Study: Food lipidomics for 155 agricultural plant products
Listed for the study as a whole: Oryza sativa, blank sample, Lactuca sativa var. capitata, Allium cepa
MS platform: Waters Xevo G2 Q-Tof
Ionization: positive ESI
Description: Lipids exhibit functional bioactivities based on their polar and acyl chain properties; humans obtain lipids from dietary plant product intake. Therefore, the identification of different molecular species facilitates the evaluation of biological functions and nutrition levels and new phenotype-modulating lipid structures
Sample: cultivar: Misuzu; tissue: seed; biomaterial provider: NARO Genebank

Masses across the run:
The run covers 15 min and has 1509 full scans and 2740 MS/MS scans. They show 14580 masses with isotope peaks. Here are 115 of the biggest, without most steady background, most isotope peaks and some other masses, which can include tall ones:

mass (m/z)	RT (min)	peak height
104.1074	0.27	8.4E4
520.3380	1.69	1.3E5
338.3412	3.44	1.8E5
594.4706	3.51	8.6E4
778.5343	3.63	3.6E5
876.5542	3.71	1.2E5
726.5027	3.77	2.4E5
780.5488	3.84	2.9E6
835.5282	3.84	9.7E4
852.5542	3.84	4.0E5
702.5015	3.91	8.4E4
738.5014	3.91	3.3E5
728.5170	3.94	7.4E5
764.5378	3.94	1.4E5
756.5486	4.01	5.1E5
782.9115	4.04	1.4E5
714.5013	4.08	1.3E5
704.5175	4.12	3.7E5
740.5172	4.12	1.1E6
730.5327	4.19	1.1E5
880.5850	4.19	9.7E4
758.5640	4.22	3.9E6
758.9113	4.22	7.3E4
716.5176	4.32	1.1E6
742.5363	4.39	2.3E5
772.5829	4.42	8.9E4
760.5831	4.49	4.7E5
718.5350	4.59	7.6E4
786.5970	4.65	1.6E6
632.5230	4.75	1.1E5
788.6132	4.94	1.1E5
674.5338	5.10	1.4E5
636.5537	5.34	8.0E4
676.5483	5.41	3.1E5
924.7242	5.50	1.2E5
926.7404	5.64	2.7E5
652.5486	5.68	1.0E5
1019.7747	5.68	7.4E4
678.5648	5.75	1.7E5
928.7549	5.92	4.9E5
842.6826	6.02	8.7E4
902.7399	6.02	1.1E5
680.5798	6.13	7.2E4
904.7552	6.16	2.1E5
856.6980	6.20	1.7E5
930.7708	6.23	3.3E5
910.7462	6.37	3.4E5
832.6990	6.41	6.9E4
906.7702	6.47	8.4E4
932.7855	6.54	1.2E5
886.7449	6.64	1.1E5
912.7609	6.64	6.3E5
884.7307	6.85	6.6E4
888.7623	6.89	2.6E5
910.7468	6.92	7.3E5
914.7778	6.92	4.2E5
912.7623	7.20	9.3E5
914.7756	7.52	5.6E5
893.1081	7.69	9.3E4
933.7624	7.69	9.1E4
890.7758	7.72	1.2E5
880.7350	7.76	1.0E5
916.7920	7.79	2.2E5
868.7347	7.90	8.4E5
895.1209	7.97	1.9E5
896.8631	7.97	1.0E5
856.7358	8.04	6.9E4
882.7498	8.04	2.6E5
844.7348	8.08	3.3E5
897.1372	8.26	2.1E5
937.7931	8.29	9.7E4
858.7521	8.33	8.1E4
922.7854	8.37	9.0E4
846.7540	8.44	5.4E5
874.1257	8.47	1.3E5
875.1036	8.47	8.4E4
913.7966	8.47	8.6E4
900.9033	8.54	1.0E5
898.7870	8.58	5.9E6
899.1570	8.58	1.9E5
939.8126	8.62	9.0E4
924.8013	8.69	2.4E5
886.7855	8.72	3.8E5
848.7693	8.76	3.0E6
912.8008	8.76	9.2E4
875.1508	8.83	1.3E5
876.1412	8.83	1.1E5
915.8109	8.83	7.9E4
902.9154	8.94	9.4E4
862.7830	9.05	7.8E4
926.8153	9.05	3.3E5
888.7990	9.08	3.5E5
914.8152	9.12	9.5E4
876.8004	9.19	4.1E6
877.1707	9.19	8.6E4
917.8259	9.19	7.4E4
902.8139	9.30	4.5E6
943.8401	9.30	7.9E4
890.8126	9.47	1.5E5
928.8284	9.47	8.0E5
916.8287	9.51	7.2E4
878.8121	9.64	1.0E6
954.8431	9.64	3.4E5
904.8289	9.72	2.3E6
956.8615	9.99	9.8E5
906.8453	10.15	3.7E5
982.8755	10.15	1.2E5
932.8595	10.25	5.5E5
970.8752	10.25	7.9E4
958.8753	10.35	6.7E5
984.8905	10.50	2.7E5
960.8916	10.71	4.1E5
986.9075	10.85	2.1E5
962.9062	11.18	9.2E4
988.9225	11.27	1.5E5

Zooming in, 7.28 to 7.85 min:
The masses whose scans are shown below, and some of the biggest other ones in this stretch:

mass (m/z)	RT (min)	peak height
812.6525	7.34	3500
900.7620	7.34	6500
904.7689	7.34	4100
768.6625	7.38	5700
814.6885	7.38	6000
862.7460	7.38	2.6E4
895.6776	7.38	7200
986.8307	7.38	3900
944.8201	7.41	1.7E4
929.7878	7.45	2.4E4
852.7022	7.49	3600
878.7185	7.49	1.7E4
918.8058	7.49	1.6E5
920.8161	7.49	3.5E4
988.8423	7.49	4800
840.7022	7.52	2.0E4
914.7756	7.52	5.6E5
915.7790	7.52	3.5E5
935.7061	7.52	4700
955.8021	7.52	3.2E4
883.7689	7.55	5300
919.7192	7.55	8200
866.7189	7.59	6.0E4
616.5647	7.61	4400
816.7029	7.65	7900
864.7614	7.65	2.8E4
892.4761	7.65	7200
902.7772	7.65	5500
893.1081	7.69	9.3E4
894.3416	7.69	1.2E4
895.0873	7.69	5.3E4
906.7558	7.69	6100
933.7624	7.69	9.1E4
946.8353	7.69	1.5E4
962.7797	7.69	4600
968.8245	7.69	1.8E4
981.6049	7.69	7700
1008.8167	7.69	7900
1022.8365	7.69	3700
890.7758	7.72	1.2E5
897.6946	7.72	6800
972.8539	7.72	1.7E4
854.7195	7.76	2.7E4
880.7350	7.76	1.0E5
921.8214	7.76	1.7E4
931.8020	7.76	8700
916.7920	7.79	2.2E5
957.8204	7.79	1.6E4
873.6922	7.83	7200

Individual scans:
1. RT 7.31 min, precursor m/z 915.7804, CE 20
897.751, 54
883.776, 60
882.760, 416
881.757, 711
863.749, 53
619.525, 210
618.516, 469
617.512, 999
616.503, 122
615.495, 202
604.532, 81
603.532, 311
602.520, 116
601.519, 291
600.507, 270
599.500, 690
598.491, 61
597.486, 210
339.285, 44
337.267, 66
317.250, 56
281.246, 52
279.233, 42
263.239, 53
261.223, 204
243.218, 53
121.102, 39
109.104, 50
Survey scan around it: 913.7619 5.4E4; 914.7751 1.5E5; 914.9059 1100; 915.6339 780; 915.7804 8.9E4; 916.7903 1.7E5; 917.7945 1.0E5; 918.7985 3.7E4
Ion formula C57H104NO7+; adduct and structure open. Estimated probability 0.94. Class: Glycerolipids. The selected precursor is its M+1 isotope peak.

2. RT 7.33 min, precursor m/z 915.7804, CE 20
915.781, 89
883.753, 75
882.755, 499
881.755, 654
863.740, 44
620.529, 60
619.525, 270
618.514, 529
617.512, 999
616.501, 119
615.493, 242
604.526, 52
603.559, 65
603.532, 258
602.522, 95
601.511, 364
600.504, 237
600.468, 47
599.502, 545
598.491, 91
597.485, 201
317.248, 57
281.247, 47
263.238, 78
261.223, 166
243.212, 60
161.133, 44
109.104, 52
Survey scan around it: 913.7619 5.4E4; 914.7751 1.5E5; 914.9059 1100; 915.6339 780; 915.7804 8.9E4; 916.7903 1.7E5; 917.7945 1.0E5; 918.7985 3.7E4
Ion formula C57H104NO7+; adduct and structure open. Estimated probability 0.94. Class: Glycerolipids. The selected precursor is its M+1 isotope peak.

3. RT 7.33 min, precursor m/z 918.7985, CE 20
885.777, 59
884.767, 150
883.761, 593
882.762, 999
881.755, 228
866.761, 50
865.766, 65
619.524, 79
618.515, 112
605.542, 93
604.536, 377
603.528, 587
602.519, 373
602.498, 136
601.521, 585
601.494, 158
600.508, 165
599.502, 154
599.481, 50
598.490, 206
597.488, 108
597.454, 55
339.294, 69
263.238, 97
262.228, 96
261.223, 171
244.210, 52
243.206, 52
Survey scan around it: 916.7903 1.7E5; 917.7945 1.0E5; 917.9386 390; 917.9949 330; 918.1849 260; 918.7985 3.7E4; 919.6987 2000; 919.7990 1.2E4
Ion formula C57H106NO7+; adduct and structure open. Estimated probability 0.95. Class: Glycerolipids. The selected precursor is its M+2 isotope peak.

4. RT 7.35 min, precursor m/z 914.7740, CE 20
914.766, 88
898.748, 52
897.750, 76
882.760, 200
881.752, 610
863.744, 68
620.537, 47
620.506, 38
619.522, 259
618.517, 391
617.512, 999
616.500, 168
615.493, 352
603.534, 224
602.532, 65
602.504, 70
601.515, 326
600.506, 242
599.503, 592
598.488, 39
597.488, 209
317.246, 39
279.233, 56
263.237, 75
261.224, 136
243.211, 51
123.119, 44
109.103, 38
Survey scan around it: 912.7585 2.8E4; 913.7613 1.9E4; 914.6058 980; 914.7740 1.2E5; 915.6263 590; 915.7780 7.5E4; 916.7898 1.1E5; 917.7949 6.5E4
Ion formula C57H104NO7+; adduct and structure open. Estimated probability 1.00. Class: Glycerolipids.
Fragment ions:
- 243.211 C18H27+
- 263.237 C18H31O+
- 279.233 C18H31O2+
- 597.488 C39H65O4+
- 599.503 C39H67O4+
- 602.504 C34H68NO7+
- 603.534 C39H71O4+
- 617.512 C39H69O5+
- 882.760 C56H100NO6+ loss of CH4O
- 897.750 C57H101O7+ loss of NH3
- 898.748 C56H100NO7+ loss of CH4

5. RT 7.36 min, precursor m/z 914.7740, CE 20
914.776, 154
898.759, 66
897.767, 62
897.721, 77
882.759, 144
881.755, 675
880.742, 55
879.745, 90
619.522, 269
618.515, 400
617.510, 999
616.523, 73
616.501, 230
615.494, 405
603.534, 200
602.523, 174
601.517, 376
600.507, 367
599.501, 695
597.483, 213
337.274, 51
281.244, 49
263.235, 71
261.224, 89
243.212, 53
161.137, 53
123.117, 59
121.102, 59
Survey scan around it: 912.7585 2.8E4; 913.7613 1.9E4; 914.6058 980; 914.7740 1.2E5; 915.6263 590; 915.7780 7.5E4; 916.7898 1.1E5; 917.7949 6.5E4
Ion formula C57H104NO7+; adduct and structure open.

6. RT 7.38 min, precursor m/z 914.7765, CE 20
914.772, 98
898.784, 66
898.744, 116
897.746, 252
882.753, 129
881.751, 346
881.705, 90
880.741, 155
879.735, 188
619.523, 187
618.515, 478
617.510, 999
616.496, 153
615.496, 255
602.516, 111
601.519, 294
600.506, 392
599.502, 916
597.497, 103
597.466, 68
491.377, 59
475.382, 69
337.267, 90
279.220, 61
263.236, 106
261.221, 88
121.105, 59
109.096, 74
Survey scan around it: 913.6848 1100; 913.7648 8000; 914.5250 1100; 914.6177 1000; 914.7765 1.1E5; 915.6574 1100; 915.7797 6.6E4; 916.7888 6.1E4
Ion formula C57H104NO7+; adduct and structure open. Estimated probability 1.00. Class: Glycerolipids.
Fragment ions:
- 261.221 C18H29O+
- 263.236 C18H31O+
- 599.502 C39H67O4+
- 601.519 C39H69O4+
- 602.516 C38H68NO4+
- 615.496 C39H67O5+
- 616.496 C38H66NO5+
- 880.741 C56H98NO6+
- 914.772 C57H104NO7+ precursor

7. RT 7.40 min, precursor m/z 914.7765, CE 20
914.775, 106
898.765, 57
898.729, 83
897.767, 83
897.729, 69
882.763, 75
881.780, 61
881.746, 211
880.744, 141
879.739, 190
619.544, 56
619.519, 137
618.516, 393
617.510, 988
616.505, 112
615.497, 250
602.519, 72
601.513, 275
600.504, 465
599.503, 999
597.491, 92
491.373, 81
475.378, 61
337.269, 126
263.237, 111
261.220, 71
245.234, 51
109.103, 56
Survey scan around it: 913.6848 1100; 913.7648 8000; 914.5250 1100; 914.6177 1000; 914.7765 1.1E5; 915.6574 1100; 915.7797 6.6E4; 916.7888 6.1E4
Ion formula C57H104NO7+; adduct and structure open. Estimated probability 1.00. Class: Glycerolipids.
Fragment ions:
- 109.103 C8H13+
- 261.220 C18H29O+
- 263.237 C18H31O+
- 475.378 C30H51O4+
- 491.373 C30H51O5+
- 597.491 C39H65O4+
- 599.503 C39H67O4+
- 615.497 C39H67O5+
- 617.510 C39H69O5+
- 879.739 C57H99O6+ loss of H2O + NH3
- 880.744 C56H98NO6+
- 882.763 C56H100NO6+ loss of CH4O
- 914.775 C57H104NO7+ precursor

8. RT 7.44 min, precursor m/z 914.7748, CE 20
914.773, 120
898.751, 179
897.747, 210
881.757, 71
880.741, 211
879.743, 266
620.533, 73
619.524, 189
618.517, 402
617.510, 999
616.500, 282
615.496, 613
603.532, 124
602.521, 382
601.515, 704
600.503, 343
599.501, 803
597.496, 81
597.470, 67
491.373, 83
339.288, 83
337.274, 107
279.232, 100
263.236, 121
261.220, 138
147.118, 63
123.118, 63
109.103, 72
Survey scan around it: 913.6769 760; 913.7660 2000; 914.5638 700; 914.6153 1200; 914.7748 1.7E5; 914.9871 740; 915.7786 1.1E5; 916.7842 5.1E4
Ion formula C57H104NO7+; adduct and structure open. Estimated probability 1.00.
Fragment ions:
- 123.118 C9H15+
- 147.118 C11H15+
- 261.220 C18H29O+
- 263.236 C18H31O+
- 279.232 C18H31O2+
- 337.274 C21H37O3+
- 339.288 C21H39O3+
- 491.373 C30H51O5+
- 597.470 C35H65O7+
- 599.501 C39H67O4+
- 601.515 C39H69O4+
- 603.532 C39H71O4+
- 615.496 C39H67O5+
- 879.743 C57H99O6+ loss of H2O + NH3
- 880.741 C56H98NO6+
- 898.751 C56H100NO7+ loss of CH4
- 914.773 C57H104NO7+ precursor

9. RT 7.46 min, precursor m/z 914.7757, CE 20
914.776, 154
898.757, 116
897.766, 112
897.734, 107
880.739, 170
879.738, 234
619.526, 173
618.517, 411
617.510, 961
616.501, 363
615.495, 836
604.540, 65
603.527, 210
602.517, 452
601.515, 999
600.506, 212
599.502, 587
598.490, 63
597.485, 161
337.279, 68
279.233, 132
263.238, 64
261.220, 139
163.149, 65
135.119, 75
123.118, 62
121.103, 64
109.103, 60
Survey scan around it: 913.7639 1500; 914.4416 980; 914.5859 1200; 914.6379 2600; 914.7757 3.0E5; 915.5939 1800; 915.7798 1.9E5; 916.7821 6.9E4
Ion formula C57H104NO7+; adduct and structure open.

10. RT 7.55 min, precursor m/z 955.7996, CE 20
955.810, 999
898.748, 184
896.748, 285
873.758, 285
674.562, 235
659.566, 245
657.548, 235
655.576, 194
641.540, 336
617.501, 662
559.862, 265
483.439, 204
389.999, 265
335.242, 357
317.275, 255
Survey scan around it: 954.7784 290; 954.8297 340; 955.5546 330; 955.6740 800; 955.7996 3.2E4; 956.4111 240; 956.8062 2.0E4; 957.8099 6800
Tentative composition C59H107N2O7+. Another ion of the same compound would help confirm this. Estimated probability 0.68.
Fragment ions:
- 335.242 C17H35O6+
- 483.439 C30H59O4+
- 655.576 C42H75N2O3+
- 657.548 C42H73O5+
- 659.566 C42H75O5+
- 873.758 C55H101O7+ loss of C4H6N2
- 898.748 C56H100NO7+ loss of C3H7N
- 955.810 C59H107N2O7+ precursor

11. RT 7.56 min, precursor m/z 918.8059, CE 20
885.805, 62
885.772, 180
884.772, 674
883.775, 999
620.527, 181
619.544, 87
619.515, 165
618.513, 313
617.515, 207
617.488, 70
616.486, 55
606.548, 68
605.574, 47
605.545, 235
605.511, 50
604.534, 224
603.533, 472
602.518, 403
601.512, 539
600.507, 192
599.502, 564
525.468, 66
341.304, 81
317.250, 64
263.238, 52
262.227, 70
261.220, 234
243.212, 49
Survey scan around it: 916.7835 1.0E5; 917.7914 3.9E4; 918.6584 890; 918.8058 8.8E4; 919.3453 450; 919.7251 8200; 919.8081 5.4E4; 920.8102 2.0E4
Tentative composition C57H106NO7+. The selected precursor is its M+2 isotope peak. Estimated probability 0.81.

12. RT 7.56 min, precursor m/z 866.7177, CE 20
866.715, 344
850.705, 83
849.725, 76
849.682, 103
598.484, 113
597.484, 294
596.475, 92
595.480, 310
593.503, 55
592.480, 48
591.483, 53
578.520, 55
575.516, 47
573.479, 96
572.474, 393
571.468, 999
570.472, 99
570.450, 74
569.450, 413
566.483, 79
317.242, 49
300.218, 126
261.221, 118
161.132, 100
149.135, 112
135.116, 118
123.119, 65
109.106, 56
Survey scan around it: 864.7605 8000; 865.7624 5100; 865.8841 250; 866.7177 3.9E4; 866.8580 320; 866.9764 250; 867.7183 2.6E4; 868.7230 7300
Ion formula C55H96NO6+; adduct and structure open.

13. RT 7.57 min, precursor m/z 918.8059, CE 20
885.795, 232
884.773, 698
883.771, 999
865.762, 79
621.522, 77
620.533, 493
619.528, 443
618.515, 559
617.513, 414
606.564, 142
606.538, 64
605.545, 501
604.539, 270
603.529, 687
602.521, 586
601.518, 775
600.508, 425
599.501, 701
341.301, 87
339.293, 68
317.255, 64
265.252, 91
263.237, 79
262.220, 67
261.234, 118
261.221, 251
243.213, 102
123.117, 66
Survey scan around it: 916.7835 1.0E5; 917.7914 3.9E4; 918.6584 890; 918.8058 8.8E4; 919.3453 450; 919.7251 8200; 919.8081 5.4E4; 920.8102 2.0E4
Tentative composition C57H106NO7+. The selected precursor is its M+2 isotope peak. Estimated probability 0.77.

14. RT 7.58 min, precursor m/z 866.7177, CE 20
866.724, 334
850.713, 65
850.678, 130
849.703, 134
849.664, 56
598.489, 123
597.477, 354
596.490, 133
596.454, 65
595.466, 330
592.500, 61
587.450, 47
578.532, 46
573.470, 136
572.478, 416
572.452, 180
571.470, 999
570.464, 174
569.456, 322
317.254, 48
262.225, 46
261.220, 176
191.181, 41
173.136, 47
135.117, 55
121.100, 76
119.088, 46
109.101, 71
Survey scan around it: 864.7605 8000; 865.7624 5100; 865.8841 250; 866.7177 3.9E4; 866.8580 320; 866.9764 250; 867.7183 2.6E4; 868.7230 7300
Ion formula C55H96NO6+; adduct and structure open. Estimated probability 0.92. Class: Glycerolipids. This scan alone may not settle the call.
Fragment ions:
- 109.101 C8H13+
- 121.100 C9H13+
- 135.117 C10H15+
- 191.181 C14H23+
- 261.220 C18H29O+
- 569.456 C37H61O4+
- 571.470 C37H63O4+
- 578.532 C40H68NO+
- 596.490 C35H66NO6+
- 849.703 C55H93O6+ loss of NH3
- 866.724 C55H96NO6+ precursor

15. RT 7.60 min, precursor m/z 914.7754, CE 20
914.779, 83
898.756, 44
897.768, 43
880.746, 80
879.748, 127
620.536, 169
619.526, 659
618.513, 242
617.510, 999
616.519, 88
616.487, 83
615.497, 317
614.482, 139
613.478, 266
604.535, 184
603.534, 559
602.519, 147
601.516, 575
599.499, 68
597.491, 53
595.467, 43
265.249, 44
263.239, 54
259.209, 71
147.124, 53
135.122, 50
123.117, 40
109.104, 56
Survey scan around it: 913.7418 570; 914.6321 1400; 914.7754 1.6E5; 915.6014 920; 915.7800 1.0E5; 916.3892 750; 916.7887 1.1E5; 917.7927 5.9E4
Ion formula C57H104NO7+; adduct and structure open. Estimated probability 0.99. Class: Glycerolipids.
Fragment ions:
- 263.239 C18H31O+
- 597.491 C39H65O4+
- 601.516 C39H69O4+
- 603.534 C39H71O4+
- 604.535 C38H70NO4+
- 614.482 C38H64NO5+
- 615.497 C39H67O5+
- 616.519 C35H70NO7+
- 619.526 C39H71O5+
- 879.748 C57H99O6+ loss of H2O + NH3
- 880.746 C56H98NO6+
- 898.756 C56H100NO7+ loss of CH4
- 914.779 C57H104NO7+ precursor

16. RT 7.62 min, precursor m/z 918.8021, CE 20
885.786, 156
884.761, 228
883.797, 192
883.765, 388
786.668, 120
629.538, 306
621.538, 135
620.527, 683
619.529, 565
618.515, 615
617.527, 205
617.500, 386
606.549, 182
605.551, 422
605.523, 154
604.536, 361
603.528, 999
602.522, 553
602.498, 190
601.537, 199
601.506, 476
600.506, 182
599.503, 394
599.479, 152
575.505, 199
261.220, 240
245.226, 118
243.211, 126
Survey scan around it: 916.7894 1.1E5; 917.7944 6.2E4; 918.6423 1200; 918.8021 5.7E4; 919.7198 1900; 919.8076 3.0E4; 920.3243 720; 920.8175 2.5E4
Ion formula C57H108NO7+; adduct and structure open. Estimated probability 0.96. Class: Glycerolipids. This scan alone may not settle the call.
Fragment ions:
- 243.211 C18H27+
- 245.226 C18H29+
- 261.220 C18H29O+
- 575.505 C37H67O4+
- 601.506 C35H69O7+
- 601.537 C36H73O6+
- 602.498 C34H68NO7+
- 604.536 C38H70NO4+
- 605.551 C39H73O4+
- 606.549 C38H72NO4+
- 618.515 C38H68NO5+
- 619.529 C39H71O5+
- 620.527 C38H70NO5+
- 629.538 C37H73O7+

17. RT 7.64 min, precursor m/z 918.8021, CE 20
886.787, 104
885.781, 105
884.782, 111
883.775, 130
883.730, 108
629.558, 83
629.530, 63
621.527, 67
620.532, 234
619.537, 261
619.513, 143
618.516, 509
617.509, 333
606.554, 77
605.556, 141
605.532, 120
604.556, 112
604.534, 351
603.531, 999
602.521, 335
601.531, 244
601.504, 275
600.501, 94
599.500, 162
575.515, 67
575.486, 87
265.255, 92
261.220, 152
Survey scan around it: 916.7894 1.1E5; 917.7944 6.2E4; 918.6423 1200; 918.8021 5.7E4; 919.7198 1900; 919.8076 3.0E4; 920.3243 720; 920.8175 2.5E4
Ion formula C57H106NO7+; adduct and structure open. The selected precursor is its M+2 isotope peak.

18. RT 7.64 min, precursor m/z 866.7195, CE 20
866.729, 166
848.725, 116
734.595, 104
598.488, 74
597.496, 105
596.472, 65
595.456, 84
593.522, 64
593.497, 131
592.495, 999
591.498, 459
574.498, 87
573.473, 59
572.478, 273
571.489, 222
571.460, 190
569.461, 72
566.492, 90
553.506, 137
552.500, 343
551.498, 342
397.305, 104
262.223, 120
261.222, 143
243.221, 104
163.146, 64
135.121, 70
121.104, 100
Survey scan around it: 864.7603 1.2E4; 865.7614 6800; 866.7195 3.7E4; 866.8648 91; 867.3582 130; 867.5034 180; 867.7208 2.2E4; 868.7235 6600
Tentative composition C55H96NO6+. Estimated probability 0.80. Class: Glycerolipids.
Fragment ions:
- 261.222 C18H29O+
- 552.500 C34H66NO4+
- 569.461 C37H61O4+
- 574.498 C40H64NO+
- 591.498 C37H67O5+
- 592.495 C36H66NO5+
- 596.472 C38H62NO4+
- 598.488 C38H64NO4+
- 866.729 C55H96NO6+ precursor

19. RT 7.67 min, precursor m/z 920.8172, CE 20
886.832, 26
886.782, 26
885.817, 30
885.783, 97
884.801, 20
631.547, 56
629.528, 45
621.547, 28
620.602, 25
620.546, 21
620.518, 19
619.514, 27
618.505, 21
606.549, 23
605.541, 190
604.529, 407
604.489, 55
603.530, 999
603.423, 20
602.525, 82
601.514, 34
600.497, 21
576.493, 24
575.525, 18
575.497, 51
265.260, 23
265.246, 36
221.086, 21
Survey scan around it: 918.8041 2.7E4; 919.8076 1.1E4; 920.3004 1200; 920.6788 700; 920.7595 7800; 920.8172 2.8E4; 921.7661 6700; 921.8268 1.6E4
Tentative composition C57H110NO7+.

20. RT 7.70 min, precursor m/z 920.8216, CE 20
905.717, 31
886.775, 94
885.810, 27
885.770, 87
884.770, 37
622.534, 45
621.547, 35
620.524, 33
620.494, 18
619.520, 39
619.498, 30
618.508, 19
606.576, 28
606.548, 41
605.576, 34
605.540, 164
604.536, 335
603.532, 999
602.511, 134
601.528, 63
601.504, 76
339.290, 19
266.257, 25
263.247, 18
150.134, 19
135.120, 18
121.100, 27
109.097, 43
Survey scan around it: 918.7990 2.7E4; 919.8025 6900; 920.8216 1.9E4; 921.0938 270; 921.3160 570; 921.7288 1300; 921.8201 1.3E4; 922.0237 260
Tentative composition C57H110NO7+. Estimated probability 0.87.
Fragment ions:
- 601.504 C35H69O7+
- 603.532 C39H71O4+
- 606.548 C38H72NO4+

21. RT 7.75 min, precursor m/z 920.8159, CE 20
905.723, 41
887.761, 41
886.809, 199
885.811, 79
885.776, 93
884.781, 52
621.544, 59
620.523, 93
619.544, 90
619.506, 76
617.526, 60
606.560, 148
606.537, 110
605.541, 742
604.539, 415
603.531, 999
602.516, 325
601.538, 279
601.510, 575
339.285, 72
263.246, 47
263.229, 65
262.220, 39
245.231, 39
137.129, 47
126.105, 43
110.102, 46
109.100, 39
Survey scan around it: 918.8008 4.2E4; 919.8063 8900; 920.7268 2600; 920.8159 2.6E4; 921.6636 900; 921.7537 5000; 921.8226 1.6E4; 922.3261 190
Ion formula C57H108NO7+; adduct and structure open. The selected precursor is its M+2 isotope peak. Estimated probability 0.91.

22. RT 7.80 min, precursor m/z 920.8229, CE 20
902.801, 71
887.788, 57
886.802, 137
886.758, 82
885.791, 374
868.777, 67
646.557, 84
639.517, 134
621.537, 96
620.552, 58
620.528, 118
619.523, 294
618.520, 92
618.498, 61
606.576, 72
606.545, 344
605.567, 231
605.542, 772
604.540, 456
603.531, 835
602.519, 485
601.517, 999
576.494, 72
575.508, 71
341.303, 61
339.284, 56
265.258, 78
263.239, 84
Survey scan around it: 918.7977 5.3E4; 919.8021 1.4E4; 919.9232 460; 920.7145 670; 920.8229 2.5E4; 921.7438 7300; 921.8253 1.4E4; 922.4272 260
Ion formula C57H110NO7+; adduct and structure open. Estimated probability 0.99. Class: Glycerolipids.
Fragment ions:
- 263.239 C18H31O+
- 575.508 C37H67O4+
- 603.531 C39H71O4+
- 620.552 C35H74NO7+
- 639.517 C38H71O7+
- 868.777 C56H102NO5+
- 885.791 C57H105O6+ loss of H2O + NH3

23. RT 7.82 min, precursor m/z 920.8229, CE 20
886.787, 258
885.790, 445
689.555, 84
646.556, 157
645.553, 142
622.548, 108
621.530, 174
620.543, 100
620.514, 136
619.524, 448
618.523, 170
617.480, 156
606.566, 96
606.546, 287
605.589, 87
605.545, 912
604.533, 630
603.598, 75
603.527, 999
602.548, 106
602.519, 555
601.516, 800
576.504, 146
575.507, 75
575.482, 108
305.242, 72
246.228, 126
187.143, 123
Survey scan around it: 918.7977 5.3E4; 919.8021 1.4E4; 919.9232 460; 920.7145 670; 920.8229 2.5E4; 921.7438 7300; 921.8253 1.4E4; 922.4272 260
Tentative composition C57H108NO7+. The selected precursor is its M+2 isotope peak. Estimated probability 0.80.

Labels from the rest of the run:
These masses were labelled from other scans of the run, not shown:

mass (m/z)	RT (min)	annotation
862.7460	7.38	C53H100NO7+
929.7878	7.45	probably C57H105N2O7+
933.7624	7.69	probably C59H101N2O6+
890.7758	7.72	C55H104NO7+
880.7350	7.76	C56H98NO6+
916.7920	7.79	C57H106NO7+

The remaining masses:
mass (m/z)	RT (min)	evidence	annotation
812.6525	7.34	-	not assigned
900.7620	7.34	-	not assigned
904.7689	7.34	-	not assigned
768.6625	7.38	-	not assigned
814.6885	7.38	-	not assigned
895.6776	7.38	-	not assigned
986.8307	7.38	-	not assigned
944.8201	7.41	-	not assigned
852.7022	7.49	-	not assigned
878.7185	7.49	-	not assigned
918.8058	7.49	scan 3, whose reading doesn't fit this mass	not assigned
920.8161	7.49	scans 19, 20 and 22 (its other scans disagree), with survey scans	probably an isotope peak of 918.8058, and not the ion that its scan alone suggests
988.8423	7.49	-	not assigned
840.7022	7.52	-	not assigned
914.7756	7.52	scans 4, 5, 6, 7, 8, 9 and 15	C57H104NO7+
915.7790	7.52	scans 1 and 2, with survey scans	probably an isotope peak of 914.7756
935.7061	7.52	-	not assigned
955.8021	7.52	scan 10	tentatively C59H107N2O7+
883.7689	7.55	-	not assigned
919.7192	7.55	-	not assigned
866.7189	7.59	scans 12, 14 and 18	probably C55H96NO6+
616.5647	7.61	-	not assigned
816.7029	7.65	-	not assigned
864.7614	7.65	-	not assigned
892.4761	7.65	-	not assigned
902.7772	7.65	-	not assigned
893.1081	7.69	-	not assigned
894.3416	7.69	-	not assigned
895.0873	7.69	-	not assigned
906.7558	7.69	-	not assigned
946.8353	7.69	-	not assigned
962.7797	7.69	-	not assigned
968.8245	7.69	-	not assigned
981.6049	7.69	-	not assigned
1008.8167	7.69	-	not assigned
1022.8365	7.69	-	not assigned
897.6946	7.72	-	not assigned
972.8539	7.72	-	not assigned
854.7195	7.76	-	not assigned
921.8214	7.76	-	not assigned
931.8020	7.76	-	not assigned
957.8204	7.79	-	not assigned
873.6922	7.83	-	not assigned